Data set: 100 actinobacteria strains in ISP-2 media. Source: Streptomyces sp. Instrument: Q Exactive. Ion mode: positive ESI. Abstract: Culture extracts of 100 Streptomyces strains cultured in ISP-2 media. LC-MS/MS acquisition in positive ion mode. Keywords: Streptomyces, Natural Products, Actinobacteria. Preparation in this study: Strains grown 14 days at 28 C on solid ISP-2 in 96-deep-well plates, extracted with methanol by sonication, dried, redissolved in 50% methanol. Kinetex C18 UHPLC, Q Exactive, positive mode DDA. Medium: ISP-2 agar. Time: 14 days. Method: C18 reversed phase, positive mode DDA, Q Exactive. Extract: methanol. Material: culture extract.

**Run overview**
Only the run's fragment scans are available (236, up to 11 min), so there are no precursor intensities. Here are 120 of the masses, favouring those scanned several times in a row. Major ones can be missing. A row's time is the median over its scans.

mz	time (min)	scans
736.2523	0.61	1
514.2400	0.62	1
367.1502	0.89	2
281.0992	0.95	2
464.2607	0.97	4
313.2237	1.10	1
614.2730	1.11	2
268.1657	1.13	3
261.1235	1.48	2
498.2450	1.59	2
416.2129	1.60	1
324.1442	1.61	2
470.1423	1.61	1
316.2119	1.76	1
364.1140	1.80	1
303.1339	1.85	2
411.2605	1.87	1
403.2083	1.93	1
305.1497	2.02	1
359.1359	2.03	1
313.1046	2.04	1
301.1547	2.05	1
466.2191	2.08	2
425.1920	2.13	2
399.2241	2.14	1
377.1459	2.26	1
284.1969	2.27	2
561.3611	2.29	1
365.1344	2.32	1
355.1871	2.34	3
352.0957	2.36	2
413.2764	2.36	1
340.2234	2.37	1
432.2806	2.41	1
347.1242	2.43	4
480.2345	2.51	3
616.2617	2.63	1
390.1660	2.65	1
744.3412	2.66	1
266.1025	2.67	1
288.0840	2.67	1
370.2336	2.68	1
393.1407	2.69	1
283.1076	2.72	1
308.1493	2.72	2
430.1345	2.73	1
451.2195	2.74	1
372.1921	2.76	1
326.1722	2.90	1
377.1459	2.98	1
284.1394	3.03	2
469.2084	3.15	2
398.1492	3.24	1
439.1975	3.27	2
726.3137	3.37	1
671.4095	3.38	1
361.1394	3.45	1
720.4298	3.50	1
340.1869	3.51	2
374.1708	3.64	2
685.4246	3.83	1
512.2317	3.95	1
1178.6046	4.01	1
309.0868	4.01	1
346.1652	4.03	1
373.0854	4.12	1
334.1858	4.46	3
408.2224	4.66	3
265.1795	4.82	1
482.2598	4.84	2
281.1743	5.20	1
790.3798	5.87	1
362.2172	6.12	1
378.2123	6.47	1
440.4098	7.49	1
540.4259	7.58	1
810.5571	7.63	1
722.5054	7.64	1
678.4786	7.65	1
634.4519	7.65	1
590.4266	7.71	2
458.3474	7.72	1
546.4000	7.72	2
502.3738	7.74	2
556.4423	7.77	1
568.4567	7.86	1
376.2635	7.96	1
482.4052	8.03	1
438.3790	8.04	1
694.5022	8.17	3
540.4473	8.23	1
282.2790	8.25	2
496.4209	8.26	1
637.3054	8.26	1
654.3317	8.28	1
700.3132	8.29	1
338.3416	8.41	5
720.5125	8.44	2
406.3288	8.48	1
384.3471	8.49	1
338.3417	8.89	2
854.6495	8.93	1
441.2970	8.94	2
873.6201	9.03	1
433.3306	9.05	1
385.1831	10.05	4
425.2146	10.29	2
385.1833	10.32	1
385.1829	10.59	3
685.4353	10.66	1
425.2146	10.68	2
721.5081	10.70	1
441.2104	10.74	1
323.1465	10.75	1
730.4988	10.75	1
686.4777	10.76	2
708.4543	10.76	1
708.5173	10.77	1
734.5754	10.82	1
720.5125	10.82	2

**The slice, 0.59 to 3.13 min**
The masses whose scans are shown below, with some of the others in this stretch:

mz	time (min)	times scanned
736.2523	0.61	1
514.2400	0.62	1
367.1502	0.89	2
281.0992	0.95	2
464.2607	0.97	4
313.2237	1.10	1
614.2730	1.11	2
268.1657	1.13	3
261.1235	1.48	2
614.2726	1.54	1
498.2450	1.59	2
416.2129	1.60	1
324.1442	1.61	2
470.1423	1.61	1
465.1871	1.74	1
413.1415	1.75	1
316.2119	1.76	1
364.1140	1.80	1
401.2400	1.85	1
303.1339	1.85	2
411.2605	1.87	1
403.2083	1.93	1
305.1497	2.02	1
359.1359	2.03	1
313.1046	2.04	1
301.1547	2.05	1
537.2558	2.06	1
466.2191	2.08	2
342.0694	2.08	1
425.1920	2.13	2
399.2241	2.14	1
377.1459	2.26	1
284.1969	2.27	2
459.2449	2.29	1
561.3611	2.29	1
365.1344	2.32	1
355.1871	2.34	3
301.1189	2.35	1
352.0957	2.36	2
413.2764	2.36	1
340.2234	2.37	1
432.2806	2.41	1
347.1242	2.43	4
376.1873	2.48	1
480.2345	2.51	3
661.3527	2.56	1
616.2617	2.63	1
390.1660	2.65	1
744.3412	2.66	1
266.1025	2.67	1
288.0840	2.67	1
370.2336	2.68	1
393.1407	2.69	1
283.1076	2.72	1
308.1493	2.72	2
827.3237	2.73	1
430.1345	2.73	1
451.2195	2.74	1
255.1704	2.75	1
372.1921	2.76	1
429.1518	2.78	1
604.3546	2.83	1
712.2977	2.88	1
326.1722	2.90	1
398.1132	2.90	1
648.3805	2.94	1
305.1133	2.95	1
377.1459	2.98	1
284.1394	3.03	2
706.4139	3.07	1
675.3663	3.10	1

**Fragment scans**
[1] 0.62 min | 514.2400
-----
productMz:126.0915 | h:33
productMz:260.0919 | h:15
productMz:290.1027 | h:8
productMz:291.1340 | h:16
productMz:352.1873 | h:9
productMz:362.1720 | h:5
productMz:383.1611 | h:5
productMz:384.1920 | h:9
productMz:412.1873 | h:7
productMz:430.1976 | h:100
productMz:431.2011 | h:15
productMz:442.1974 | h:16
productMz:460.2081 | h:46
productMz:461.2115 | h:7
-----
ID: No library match. Candidate ion formulas, none certain: C23H36N3O10+ 0.15. Losses from the precursor: 3 H2O to 460.2081. By mass alone: 126.0915 C7H12NO+.

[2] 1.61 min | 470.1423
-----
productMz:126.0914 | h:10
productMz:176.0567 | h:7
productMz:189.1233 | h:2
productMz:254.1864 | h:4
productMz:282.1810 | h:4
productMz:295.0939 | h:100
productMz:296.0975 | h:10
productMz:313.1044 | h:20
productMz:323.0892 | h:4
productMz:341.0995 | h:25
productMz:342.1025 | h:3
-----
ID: Likely formula C20H19N7O7 ([M+H]+, ion C20H20N7O7+). (p = 0.96). Class: Carboxylic acids and derivatives.
Peak assignments:
- m/z 126.0914 C7H12NO+
- m/z 176.0567 C7H6N5O+
- m/z 341.0995 C15H13N6O4+
Possible structures for C20H19N7O7 [M+H]+ (probability):
- N=c1nc(O)c2nc(CN(C=O)c3ccc(C(=O)NC(CCC(=O)O)C(=O)O)cc3)cnc2[nH]1, p=45%
- not listed, p=55%

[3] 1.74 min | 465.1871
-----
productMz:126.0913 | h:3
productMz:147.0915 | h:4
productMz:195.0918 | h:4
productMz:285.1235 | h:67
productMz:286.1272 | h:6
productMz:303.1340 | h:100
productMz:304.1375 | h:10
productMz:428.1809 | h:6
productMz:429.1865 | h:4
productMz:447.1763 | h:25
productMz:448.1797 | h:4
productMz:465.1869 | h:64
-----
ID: Likely formula C22H28N2O9 ([M+H]+, ion C22H29N2O9+). (p = 0.98). Class: Harmala alkaloids.
Peak assignments:
- m/z 285.1235 C16H17N2O3+
- m/z 303.1340 C16H19N2O4+
- m/z 447.1763 C22H27N2O8+
- m/z 465.1869 C22H29N2O9+ (precursor)

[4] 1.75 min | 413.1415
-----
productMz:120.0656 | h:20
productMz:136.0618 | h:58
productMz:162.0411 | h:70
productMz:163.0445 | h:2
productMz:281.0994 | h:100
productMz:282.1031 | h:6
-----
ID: C15H20N6O8, seen as [M+H]+. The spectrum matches N6-Threonylcarbamoyladenosine, CC(O)C(NC(=O)Nc1ncnc2c1ncn2C1OC(CO)C(O)C1O)C(=O)O (MSI level 2). Class: Nucleosides, nucleotides, and analogues / Purine nucleosides.
Peak assignments:
- m/z 120.0656 C4H10NO3+ (*NC(C(=O)O)C(C)O)
- m/z 136.0618 C5H6N5+ protonated adenine
- m/z 162.0411 C6H4N5O+
- m/z 281.0994 C10H13N6O4+ (*n1cnc2c(NC(=O)NC(C(=O)O)C(C)O)ncnc21)

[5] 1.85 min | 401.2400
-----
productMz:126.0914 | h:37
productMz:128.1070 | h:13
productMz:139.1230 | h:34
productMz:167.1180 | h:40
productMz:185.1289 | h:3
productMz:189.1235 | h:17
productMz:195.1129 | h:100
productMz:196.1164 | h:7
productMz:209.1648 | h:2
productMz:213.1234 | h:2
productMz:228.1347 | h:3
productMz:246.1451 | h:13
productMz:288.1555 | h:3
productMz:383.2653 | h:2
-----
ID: Likely formula C18H32N4O6 ([M+H]+, ion C18H33N4O6+). (p = 0.91).
Peak assignments:
- m/z 126.0914 C7H12NO+
- m/z 128.1070 C7H14NO+
- m/z 139.1230 C8H15N2+
- m/z 167.1180 C9H15N2O+
- m/z 189.1235 C8H17N2O3+
- m/z 195.1129 C10H15N2O2+
- m/z 246.1451 C10H20N3O4+
Possible structures for C18H32N4O6 [M+H]+ (probability):
- CC(=O)NCCCCC(NC(=O)CNC(=O)C(CC(C)C)NC(C)=O)C(=O)O (in silico), p=10%
- not listed, p=90%

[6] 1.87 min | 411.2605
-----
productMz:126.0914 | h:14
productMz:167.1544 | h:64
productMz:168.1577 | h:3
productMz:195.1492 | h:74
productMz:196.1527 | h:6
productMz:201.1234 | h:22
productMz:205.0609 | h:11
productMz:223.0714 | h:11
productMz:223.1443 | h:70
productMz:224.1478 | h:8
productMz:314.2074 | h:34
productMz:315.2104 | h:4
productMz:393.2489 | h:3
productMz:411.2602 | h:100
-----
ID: Likely formula C20H34N4O5 ([M+H]+, ion C20H35N4O5+). (p = 0.78). Class: Carboxylic acids and derivatives.
Peak assignments:
- m/z 126.0914 C7H12NO+
- m/z 167.1544 C10H19N2+
- m/z 195.1492 C11H19N2O+
- m/z 201.1234 C9H17N2O3+
- m/z 205.0609 C10H9N2O3+
- m/z 223.0714 C10H11N2O4+
- m/z 223.1443 C12H19N2O2+
- m/z 314.2074 C15H28N3O4+
- m/z 393.2489 C20H33N4O4+
- m/z 411.2602 C20H35N4O5+ (precursor)

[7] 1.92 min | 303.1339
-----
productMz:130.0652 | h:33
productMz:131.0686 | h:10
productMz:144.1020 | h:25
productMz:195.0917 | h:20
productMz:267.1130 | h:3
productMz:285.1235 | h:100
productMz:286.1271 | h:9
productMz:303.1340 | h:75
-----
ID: Likely formula C16H18N2O4 ([M+H]+, ion C16H19N2O4+). (p = 0.88).
Peak assignments:
- m/z 130.0652 C9H8N+
- m/z 144.1020 C7H14NO2+
- m/z 195.0917 C13H11N2+
- m/z 285.1235 C16H17N2O3+
- m/z 303.1340 C16H19N2O4+ (precursor)
Possible structures for C16H18N2O4 [M+H]+ (probability):
- Aspergillspin B, OCC(O)C(O)CC(O)c1nccc2c1[nH]c1ccccc12, p=53%
- not listed, p=47%

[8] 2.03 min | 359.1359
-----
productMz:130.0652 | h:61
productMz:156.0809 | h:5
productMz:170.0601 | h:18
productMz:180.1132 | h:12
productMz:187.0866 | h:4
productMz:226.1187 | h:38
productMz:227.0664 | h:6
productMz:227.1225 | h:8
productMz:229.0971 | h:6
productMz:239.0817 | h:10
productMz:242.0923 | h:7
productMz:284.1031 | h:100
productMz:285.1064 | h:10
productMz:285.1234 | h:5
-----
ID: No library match. Candidate ion formulas, none certain: C17H19N4O5+ 0.12. Losses from the precursor: C2H5NO2 to 284.1031. By mass alone: 156.0809 C11H10N+, 130.0652 C9H8N+. Possible markers: 130.0652 (indole methylene).

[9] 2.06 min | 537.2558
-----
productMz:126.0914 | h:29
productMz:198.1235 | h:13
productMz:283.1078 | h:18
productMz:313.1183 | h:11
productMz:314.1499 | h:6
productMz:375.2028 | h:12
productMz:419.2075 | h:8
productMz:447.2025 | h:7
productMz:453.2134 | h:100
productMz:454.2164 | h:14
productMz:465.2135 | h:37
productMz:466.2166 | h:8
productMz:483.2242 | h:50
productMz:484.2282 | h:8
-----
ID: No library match. No confident formula. Losses from the precursor: 3 H2O to 483.2242, C6H10O5 to 375.2028. By mass alone: 126.0914 C7H12NO+.

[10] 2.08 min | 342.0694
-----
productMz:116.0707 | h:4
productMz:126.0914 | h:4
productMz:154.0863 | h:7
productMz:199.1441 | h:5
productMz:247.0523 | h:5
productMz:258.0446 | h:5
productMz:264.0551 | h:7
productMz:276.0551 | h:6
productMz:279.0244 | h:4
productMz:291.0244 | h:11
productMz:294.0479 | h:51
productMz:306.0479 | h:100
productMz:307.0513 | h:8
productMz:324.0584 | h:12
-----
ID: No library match. No confident formula. Losses from the precursor: H2O to 324.0584, 2 H2O to 306.0479.

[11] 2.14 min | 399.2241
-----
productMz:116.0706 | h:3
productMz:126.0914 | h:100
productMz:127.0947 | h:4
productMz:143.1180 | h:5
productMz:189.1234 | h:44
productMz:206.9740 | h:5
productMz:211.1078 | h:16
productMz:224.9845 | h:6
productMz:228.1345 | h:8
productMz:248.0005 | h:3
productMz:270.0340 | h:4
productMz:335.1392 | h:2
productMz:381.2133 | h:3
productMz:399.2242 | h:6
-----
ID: Tentative composition C18H31N4O6+. This ion alone may not settle the call. (p = 0.51).
Peak assignments:
- m/z 126.0914 C7H12NO+
- m/z 143.1180 C7H15N2O+
- m/z 189.1234 C8H17N2O3+
- m/z 211.1078 C10H15N2O3+
- m/z 228.1345 C10H18N3O3+
- m/z 399.2242 C18H31N4O6+ (precursor)

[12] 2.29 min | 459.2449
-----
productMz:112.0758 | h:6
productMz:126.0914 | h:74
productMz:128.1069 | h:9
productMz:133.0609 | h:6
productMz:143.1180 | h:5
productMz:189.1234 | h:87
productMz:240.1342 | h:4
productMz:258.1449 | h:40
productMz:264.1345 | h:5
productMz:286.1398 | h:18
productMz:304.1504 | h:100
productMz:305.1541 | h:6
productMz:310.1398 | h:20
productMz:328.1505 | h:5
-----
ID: Tentative composition C20H35N4O8+. (p = 0.51).
Peak assignments:
- m/z 112.0758 C6H10NO+
- m/z 126.0914 C7H12NO+
- m/z 128.1069 C7H14NO+
- m/z 133.0609 C4H9N2O3+
- m/z 143.1180 C7H15N2O+
- m/z 189.1234 C8H17N2O3+
- m/z 258.1449 C11H20N3O4+
- m/z 264.1345 C13H18N3O3+
- m/z 286.1398 C12H20N3O5+
- m/z 304.1504 C12H22N3O6+
- m/z 310.1398 C14H20N3O5+
- m/z 328.1505 C14H22N3O6+

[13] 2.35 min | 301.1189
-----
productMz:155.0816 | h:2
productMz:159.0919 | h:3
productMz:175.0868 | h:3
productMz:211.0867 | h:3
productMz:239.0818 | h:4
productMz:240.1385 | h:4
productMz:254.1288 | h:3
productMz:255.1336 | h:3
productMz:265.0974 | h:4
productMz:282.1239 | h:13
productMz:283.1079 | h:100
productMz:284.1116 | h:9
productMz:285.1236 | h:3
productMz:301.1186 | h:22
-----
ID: [M+H]+ of C16H16N2O4; best candidate, uncertain: 3,4,5-trihydroxy-1-(9H-pyrido[3,4-b]indol-1-yl)pentan-1-one, O=C(CC(O)C(O)CO)c1nccc2c1[nH]c1ccccc12. (p = 0.63).
Peak assignments:
- m/z 239.0818 C14H11N2O2+
- m/z 283.1079 C16H15N2O3+
- m/z 301.1186 C16H17N2O4+ (precursor)
Possible structures for C16H16N2O4 [M+H]+ (probability):
- 3,4,5-trihydroxy-1-(9H-pyrido[3,4-b]indol-1-yl)pentan-1-one, O=C(CC(O)C(O)CO)c1nccc2c1[nH]c1ccccc12, p=63%
- 3,4,5-trihydroxy-2-(9H-pyrido[3,4-b]indol-1-yl)pentanal, O=CC(c1nccc2c1[nH]c1ccccc12)C(O)C(O)CO, p=8%
- not listed, p=29%

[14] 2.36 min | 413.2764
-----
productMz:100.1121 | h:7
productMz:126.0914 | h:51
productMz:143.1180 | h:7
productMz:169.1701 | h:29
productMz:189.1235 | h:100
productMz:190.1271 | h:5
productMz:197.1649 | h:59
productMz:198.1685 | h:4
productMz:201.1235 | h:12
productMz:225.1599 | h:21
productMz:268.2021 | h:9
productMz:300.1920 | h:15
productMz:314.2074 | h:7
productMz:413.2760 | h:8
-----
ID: Tentative composition C20H37N4O5+. (p = 0.51).
Peak assignments:
- m/z 100.1121 C6H14N+
- m/z 126.0914 C7H12NO+
- m/z 143.1180 C7H15N2O+
- m/z 169.1701 C10H21N2+
- m/z 189.1235 C8H17N2O3+
- m/z 197.1649 C11H21N2O+
- m/z 201.1235 C9H17N2O3+
- m/z 225.1599 C12H21N2O2+
- m/z 268.2021 C14H26N3O2+
- m/z 300.1920 C14H26N3O4+
- m/z 314.2074 C15H28N3O4+
- m/z 413.2760 C20H37N4O5+ (precursor)

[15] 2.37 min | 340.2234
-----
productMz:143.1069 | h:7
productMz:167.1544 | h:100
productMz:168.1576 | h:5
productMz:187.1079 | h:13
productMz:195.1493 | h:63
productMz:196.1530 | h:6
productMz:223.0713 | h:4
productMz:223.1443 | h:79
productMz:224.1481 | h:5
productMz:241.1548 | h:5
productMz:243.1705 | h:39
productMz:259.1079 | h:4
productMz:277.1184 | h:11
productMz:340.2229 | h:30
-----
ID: Tentative composition C17H30N3O4+. (p = 0.78).
Peak assignments:
- m/z 143.1069 C8H15O2+
- m/z 167.1544 C10H19N2+
- m/z 187.1079 C8H15N2O3+
- m/z 195.1493 C11H19N2O+
- m/z 223.1443 C12H19N2O2+
- m/z 241.1548 C12H21N2O3+
- m/z 243.1705 C12H23N2O3+
- m/z 340.2229 C17H30N3O4+ (precursor)

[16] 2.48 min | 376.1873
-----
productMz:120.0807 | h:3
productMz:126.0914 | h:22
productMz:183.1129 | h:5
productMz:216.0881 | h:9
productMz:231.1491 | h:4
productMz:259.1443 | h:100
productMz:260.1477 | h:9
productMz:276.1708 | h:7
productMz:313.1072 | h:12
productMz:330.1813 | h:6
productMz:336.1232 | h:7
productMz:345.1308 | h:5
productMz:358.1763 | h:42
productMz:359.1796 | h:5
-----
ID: Likely formula C19H25N3O5 ([M+H]+, ion C19H26N3O5+). (p = 0.84). Class: Carboxylic acids and derivatives.
Peak assignments:
- m/z 126.0914 C7H12NO+
- m/z 183.1129 C9H15N2O2+
- m/z 231.1491 C14H19N2O+
- m/z 259.1443 C15H19N2O2+
- m/z 276.1708 C15H22N3O2+
- m/z 330.1813 C18H24N3O3+
- m/z 358.1763 C19H24N3O4+
Possible structures for C19H25N3O5 [M+H]+ (probability):
- O=C(O)CCC(=O)NCCCCC1NC(=O)C(Cc2ccccc2)NC1=O (in silico), p=23%
- not listed, p=77%

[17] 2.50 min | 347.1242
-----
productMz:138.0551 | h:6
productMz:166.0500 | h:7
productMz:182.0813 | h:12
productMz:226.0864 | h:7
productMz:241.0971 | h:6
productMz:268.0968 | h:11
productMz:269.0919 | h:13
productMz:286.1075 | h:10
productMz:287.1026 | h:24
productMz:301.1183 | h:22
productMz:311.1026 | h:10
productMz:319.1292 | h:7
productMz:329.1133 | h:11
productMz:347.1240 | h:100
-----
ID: Likely formula C17H18N2O6 ([M+H]+, ion C17H19N2O6+). (p = 0.79).
Peak assignments:
- m/z 138.0551 C7H8NO2+
- m/z 166.0500 C8H8NO3+
- m/z 182.0813 C9H12NO3+
- m/z 226.0864 C14H12NO2+
- m/z 241.0971 C14H13N2O2+
- m/z 268.0968 C16H14NO3+
- m/z 269.0919 C15H13N2O3+
- m/z 286.1075 C16H16NO4+
- m/z 287.1026 C15H15N2O4+
- m/z 301.1183 C16H17N2O4+
- m/z 311.1026 C17H15N2O4+
- m/z 319.1292 C16H19N2O5+
- m/z 329.1133 C17H17N2O5+
- m/z 347.1240 C17H19N2O6+ (precursor)

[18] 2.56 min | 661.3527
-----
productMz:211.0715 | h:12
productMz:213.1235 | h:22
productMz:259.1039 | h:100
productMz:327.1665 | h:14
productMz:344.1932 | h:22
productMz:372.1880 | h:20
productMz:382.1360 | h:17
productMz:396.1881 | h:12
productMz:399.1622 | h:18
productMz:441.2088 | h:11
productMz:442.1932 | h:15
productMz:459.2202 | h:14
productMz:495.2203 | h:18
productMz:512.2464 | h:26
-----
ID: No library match. No confident formula.

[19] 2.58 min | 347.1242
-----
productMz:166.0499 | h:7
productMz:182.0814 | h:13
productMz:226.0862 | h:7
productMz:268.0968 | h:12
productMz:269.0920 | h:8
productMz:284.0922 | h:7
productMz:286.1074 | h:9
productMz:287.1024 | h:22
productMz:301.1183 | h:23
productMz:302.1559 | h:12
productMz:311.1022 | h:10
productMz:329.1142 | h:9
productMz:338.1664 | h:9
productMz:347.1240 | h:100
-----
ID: Ion formula C17H19N2O6+; adduct and structure open. (p = 0.91).
Peak assignments:
- m/z 166.0499 C8H8NO3+
- m/z 182.0814 C9H12NO3+
- m/z 226.0862 C14H12NO2+
- m/z 268.0968 C16H14NO3+
- m/z 269.0920 C15H13N2O3+
- m/z 284.0922 C16H14NO4+
- m/z 286.1074 C16H16NO4+
- m/z 287.1024 C15H15N2O4+
- m/z 301.1183 C16H17N2O4+
- m/z 311.1022 C17H15N2O4+
- m/z 329.1142 C17H17N2O5+
- m/z 347.1240 C17H19N2O6+ (precursor)

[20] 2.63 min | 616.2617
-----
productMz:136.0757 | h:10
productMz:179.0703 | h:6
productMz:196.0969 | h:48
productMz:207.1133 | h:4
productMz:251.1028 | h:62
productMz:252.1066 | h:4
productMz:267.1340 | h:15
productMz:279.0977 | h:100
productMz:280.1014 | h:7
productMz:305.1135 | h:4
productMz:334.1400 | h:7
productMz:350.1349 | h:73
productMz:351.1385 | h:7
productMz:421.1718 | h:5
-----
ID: Tentative composition C29H38N5O10+. (p = 0.77).
Peak assignments:
- m/z 136.0757 C8H10NO+
- m/z 179.0703 C10H11O3+
- m/z 196.0969 C10H14NO3+
- m/z 207.1133 C11H15N2O2+
- m/z 251.1028 C12H15N2O4+
- m/z 267.1340 C13H19N2O4+
- m/z 279.0977 C13H15N2O5+
- m/z 334.1400 C16H20N3O5+
- m/z 350.1349 C16H20N3O6+
- m/z 421.1718 C19H25N4O7+
Possible structures for C29H37N5O10 [M+H]+ (probability):
- CC(NC(=O)C(CCC(=O)O)NC(=O)C(CO)NC(=O)C(N)Cc1ccc(O)cc1)C(=O)NC(Cc1ccccc1)C(=O)O, p=6%
- CC(NC(=O)C(Cc1ccc(O)cc1)NC(=O)C(N)C(C)O)C(=O)NC(CC(=O)O)C(=O)NC(Cc1ccccc1)C(=O)O, p=5%
- CC(N)C(=O)NC(Cc1ccc(O)cc1)C(=O)NC(CC(=O)O)C(=O)NC(C(=O)NC(Cc1ccccc1)C(=O)O)C(C)O (in silico), p=4%
- not listed, p=85%

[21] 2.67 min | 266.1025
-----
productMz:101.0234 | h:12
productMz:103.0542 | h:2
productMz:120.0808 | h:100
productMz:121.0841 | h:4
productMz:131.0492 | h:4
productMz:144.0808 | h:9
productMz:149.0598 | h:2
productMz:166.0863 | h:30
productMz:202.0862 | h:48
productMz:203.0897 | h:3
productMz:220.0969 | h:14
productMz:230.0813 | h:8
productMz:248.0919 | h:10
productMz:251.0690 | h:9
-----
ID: [M+H]+ of C13H15NO5, probably N-succinyl-phenylalanine, O=C(O)CCC(=O)NC(Cc1ccccc1)C(=O)O. (p = 0.74). Class: Carboxylic acids and derivatives.
Peak assignments:
- m/z 101.0234 C4H5O3+ (*C(=O)CCC(=O)O)
- m/z 120.0808 C8H10N+ phenylalanine immonium
- m/z 144.0808 C10H10N+
- m/z 166.0863 C9H12NO2+ (*NC(Cc1ccccc1)C(=O)O)
- m/z 202.0862 C12H12NO2+
- m/z 220.0969 C12H14NO3+
- m/z 230.0813 C13H12NO3+
- m/z 248.0919 C13H14NO4+
Possible structures for C13H15NO5 [M+H]+ (probability):
- N-succinyl-phenylalanine, O=C(O)CCC(=O)NC(Cc1ccccc1)C(=O)O, p=74%
- not listed, p=26%

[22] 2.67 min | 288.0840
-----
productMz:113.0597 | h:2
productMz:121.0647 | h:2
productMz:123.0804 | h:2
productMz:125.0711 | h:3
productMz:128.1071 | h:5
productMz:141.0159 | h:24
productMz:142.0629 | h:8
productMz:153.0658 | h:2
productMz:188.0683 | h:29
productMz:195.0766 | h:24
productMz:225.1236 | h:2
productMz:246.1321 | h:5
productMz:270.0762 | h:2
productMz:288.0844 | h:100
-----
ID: Elutes with scan 21, and together they fit one molecule, C13H15NO5, as [M+H]+ there and [M+Na]+ here. [M+Na]+ of C13H15NO5, probably N-succinyl-phenylalanine, O=C(O)CCC(=O)NC(Cc1ccccc1)C(=O)O. (p = 0.72). Class: Carboxylic acids and derivatives.
Peak assignments:
- m/z 113.0597 C6H9O2+
- m/z 121.0647 C8H9O+
- m/z 123.0804 C8H11O+
- m/z 141.0159 C4H6NaO4+
- m/z 142.0629 C8H9NNa+
- m/z 188.0683 C9H11NNaO2+
- m/z 288.0844 C13H15NNaO5+ (precursor)
Possible structures for C13H15NO5 [M+Na]+ (probability):
- N-succinyl-phenylalanine, O=C(O)CCC(=O)NC(Cc1ccccc1)C(=O)O, p=72%
- not listed, p=28%

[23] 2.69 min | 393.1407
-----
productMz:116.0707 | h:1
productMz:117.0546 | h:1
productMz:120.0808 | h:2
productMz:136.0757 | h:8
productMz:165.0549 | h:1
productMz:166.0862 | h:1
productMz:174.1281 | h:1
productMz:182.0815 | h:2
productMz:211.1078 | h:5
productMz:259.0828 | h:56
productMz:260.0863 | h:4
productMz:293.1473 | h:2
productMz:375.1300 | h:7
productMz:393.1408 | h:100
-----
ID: Likely formula C17H20N4O7 ([M+H]+, ion C17H21N4O7+). (p = 0.89). Class: Pteridines and derivatives.
Peak assignments:
- m/z 136.0757 C8H10NO+
- m/z 182.0815 C9H12NO3+
- m/z 211.1078 C10H15N2O3+
- m/z 259.0828 C12H11N4O3+
- m/z 375.1300 C17H19N4O6+
- m/z 393.1408 C17H21N4O7+ (precursor)
Possible structures for C17H20N4O7 [M+H]+ (probability):
- Cc1cc2nc3c(=O)[nH]c(=O)nc-3n(CC(O)C(O)C(O)CO)c2cc1CO, p=17%
- Riboflavol, Cc1cc2nc3c(=O)n(O)c(=O)nc-3n(CC(O)C(O)C(O)CO)c2cc1C, p=10%
- Cc1cc2c(nc3c(=O)[nH]c(=O)nc-3n2CC(O)C(O)C(O)CO)c(O)c1C (in silico), p=6%
- Cc1cc2nc3c(=O)[nH]c(=O)nc-3n(CC(O)C(O)C(O)CO)c2c(O)c1C (in silico), p=4%
- not listed, p=63%

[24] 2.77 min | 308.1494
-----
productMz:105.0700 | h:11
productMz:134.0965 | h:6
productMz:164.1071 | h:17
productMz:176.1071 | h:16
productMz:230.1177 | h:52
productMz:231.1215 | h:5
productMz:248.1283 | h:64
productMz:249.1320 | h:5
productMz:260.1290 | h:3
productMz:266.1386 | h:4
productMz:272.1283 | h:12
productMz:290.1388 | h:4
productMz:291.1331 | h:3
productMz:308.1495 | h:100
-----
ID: Ion formula C16H22NO5+; adduct and structure open. (p = 0.99).
Peak assignments:
- m/z 105.0700 C8H9+
- m/z 134.0965 C9H12N+
- m/z 164.1071 C10H14NO+
- m/z 176.1071 C11H14NO+
- m/z 230.1177 C14H16NO2+
- m/z 248.1283 C14H18NO3+
- m/z 260.1290 C15H18NO3+
- m/z 266.1386 C14H20NO4+
- m/z 272.1283 C16H18NO3+
- m/z 290.1388 C16H20NO4+
- m/z 308.1495 C16H22NO5+ (precursor)

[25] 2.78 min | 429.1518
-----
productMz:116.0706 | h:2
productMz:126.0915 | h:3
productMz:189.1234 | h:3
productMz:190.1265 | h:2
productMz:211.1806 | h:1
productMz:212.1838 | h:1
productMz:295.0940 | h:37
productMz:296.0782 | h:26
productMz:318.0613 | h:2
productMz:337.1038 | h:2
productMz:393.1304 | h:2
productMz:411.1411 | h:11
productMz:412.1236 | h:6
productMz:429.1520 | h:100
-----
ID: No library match. Candidate ion formulas, none certain: C18H25N2O10+ 0.54; C19H29N2O5S2+ 0.20. The first would be C18H24N2O10 as [M+H]+. If C18H25N2O10+: fragment formulas: 412.1236 C18H22NO10+, 411.1411 C18H23N2O9+, 393.1304 C18H21N2O8+, 337.1038 C15H17N2O7+, 318.0613 C15H12NO7+, 295.0940 C13H15N2O6+, 189.1234 C8H17N2O3+, 126.0915 C7H12NO+, 116.0706 C5H10NO2+. Losses from the precursor: H2O to 411.1411.

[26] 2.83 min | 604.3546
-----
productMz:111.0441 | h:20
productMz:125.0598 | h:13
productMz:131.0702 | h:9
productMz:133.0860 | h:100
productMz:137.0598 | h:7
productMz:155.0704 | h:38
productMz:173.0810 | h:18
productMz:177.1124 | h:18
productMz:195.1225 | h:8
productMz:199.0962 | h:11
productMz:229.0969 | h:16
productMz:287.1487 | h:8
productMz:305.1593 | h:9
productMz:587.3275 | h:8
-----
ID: Likely formula C26H50O14 ([M+NH4]+, ion C26H54NO14+). (p = 0.75).
Peak assignments:
- m/z 111.0441 C6H7O2+
- m/z 125.0598 C7H9O2+
- m/z 131.0702 C6H11O3+
- m/z 133.0860 C6H13O3+
- m/z 137.0598 C8H9O2+
- m/z 155.0704 C8H11O3+
- m/z 173.0810 C8H13O4+
- m/z 177.1124 C8H17O4+
- m/z 195.1225 C8H19O5+
- m/z 199.0962 C10H15O4+
- m/z 287.1487 C14H23O6+
- m/z 305.1593 C14H25O7+
- m/z 587.3275 C26H51O14+

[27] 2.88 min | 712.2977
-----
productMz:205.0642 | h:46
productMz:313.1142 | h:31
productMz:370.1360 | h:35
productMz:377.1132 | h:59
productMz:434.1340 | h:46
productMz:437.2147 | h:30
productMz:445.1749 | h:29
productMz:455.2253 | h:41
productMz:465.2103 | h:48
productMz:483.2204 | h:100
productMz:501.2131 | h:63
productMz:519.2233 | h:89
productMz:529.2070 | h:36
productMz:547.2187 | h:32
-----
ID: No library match. Candidate ion formulas, none certain: C37H46NO13+ 0.29.

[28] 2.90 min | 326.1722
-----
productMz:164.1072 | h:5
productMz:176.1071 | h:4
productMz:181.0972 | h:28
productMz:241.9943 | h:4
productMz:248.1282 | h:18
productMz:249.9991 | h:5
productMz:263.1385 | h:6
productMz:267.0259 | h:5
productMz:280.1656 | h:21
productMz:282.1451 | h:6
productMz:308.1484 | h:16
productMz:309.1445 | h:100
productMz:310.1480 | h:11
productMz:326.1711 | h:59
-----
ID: Likely formula C15H23N3O5 ([M+H]+, ion C15H24N3O5+). (p = 0.70).
Peak assignments:
- m/z 164.1072 C10H14NO+
- m/z 176.1071 C11H14NO+
- m/z 181.0972 C9H13N2O2+
- m/z 248.1282 C14H18NO3+
- m/z 263.1385 C14H19N2O3+
- m/z 280.1656 C14H22N3O3+
- m/z 282.1451 C13H20N3O4+
- m/z 309.1445 C15H21N2O5+
- m/z 326.1711 C15H24N3O5+ (precursor)

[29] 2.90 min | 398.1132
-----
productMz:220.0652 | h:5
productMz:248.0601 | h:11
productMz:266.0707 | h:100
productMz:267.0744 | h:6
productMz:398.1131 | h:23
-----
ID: Tentative composition C15H20N5O6S+. (p = 0.63).
Peak assignments:
- m/z 220.0652 C9H10N5S+
- m/z 266.0707 C10H12N5O2S+
- m/z 398.1131 C15H20N5O6S+ (precursor)
Possible structures for C15H19N5O6S [M+H]+ (probability):
- CC(=CCNc1nc(S)nc2c1ncn2C1OC(CO)C(O)C1O)C(=O)O (in silico), p=10%
- not listed, p=90%

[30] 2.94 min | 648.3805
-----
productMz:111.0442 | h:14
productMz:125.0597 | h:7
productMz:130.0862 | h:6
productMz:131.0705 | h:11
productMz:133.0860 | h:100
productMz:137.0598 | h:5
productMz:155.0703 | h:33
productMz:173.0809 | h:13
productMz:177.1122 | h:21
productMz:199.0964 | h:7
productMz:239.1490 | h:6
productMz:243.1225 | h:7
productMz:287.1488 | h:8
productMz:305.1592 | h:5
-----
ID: Likely formula C28H54O15 ([M+NH4]+, ion C28H58NO15+). (p = 0.76).
Peak assignments:
- m/z 111.0442 C6H7O2+
- m/z 125.0597 C7H9O2+
- m/z 131.0705 C6H11O3+
- m/z 133.0860 C6H13O3+
- m/z 137.0598 C8H9O2+
- m/z 155.0703 C8H11O3+
- m/z 173.0809 C8H13O4+
- m/z 177.1122 C8H17O4+
- m/z 199.0964 C10H15O4+
- m/z 239.1490 C10H23O6+
- m/z 243.1225 C12H19O5+
- m/z 287.1488 C14H23O6+
- m/z 305.1592 C14H25O7+

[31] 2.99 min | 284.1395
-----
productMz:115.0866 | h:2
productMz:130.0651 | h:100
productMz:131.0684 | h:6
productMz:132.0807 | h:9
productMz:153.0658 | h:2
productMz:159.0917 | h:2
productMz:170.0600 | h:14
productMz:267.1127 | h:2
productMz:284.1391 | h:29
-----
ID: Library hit: cyclo(L-Trp-L-Pro); C16H17N3O2; [M+H]+; O=C1NC(Cc2c[nH]c3ccccc23)C(=O)N2CCCC12. Class: Organic acids and derivatives > Carboxylic acids and derivatives.
Peak assignments:
- m/z 115.0866 C5H11N2O+
- m/z 130.0651 C9H8N+ indolylmethyl (quinolinium)
- m/z 132.0807 C9H10N+ (*Cc1c[nH]c2ccccc12)
- m/z 153.0658 C7H9N2O2+ (*C1NC(=O)C2CCCN2C1=O)
- m/z 159.0917 C10H11N2+ tryptophan immonium
- m/z 170.0600 C11H8NO+
- m/z 284.1391 C16H18N3O2+ (precursor)

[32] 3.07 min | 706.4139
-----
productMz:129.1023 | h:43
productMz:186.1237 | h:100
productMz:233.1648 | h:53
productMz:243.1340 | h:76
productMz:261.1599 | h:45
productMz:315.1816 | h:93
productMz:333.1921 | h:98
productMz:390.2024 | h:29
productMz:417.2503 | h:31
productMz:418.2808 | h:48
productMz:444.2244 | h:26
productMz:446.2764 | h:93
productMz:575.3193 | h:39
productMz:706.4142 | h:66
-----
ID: Tentative composition C34H56N7O9+. (p = 0.57).
Peak assignments:
- m/z 129.1023 C6H13N2O+
- m/z 186.1237 C8H16N3O2+
- m/z 233.1648 C14H21N2O+
- m/z 261.1599 C15H21N2O2+
- m/z 390.2024 C20H28N3O5+
- m/z 706.4142 C34H56N7O9+ (precursor)

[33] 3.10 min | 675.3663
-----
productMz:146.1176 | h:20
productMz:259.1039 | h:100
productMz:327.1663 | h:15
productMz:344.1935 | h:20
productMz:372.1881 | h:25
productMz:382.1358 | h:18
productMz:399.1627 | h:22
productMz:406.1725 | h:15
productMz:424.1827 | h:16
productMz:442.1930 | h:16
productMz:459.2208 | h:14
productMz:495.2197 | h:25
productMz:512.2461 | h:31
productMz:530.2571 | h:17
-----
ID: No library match. No confident formula. By mass alone: 146.1176 C7H16NO2+.

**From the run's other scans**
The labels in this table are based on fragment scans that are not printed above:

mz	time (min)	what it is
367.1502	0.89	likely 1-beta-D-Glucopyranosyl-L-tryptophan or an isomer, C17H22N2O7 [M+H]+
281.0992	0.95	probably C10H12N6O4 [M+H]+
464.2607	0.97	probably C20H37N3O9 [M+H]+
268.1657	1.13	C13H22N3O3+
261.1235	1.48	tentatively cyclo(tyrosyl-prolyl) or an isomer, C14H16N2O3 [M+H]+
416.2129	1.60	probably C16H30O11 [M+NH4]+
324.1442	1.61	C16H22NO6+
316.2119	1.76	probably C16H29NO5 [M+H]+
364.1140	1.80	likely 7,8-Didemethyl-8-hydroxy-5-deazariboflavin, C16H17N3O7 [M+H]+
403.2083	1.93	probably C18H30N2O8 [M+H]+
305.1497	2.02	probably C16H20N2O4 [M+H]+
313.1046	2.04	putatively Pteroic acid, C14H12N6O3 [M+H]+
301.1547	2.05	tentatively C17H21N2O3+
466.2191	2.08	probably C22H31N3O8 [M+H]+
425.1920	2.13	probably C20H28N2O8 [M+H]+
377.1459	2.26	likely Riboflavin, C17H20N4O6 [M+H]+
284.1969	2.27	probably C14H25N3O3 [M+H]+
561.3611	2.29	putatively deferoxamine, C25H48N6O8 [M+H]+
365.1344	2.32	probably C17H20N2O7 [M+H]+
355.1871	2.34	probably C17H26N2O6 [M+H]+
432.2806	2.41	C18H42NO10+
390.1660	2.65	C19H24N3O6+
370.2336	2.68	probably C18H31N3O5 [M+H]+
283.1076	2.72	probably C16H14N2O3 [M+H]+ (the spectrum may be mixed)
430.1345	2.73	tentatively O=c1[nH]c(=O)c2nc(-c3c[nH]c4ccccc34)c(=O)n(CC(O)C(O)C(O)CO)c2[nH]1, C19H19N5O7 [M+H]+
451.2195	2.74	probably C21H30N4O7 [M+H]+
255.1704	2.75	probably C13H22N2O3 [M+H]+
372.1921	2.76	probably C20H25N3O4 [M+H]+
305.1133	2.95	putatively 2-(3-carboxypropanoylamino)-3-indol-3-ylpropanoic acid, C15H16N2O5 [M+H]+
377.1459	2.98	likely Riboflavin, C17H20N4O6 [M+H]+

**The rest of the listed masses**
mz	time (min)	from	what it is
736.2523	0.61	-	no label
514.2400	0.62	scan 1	no label
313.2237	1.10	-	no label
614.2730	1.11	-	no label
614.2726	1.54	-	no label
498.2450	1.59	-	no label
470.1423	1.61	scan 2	probably C20H19N7O7 [M+H]+
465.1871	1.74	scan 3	probably C22H28N2O9 [M+H]+
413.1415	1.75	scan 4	putatively N6-Threonylcarbamoyladenosine, C15H20N6O8 [M+H]+
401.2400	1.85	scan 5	probably C18H32N4O6 [M+H]+
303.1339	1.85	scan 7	probably C16H18N2O4 [M+H]+
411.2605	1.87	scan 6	probably C20H34N4O5 [M+H]+
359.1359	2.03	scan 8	no label
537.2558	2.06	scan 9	no label
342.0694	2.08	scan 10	no label
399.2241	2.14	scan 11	tentatively C18H31N4O6+
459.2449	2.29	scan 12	tentatively C20H35N4O8+
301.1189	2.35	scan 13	tentatively 3,4,5-trihydroxy-1-(9H-pyrido[3,4-b]indol-1-yl)pentan-1-one, C16H16N2O4 [M+H]+
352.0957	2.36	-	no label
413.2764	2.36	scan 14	tentatively C20H37N4O5+
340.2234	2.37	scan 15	tentatively C17H30N3O4+
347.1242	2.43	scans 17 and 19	probably C17H18N2O6 [M+H]+
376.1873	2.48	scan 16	probably C19H25N3O5 [M+H]+
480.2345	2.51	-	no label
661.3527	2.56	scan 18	no label
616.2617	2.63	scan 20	tentatively C29H38N5O10+
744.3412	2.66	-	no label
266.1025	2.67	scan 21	likely N-succinyl-phenylalanine, C13H15NO5 [M+H]+
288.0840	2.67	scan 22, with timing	probably [M+Na]+ of the molecule that gives 266.1025 (likely N-succinyl-phenylalanine)
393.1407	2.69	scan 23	probably C17H20N4O7 [M+H]+
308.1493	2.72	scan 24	C16H22NO5+
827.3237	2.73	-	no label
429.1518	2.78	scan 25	no label
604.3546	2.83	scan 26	probably C26H50O14 [M+NH4]+
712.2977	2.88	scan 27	no label
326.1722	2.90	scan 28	probably C15H23N3O5 [M+H]+
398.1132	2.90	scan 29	tentatively C15H20N5O6S+
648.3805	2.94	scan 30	probably C28H54O15 [M+NH4]+
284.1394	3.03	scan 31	putatively cyclo(L-Trp-L-Pro), C16H17N3O2 [M+H]+
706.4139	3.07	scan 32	tentatively C34H56N7O9+
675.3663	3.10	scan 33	no label

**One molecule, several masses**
- At 2.67 min, 2 masses probably come from one molecule, likely N-succinyl-phenylalanine (C13H15NO5): 266.1025 [M+H]+ and 288.0840 [M+Na]+.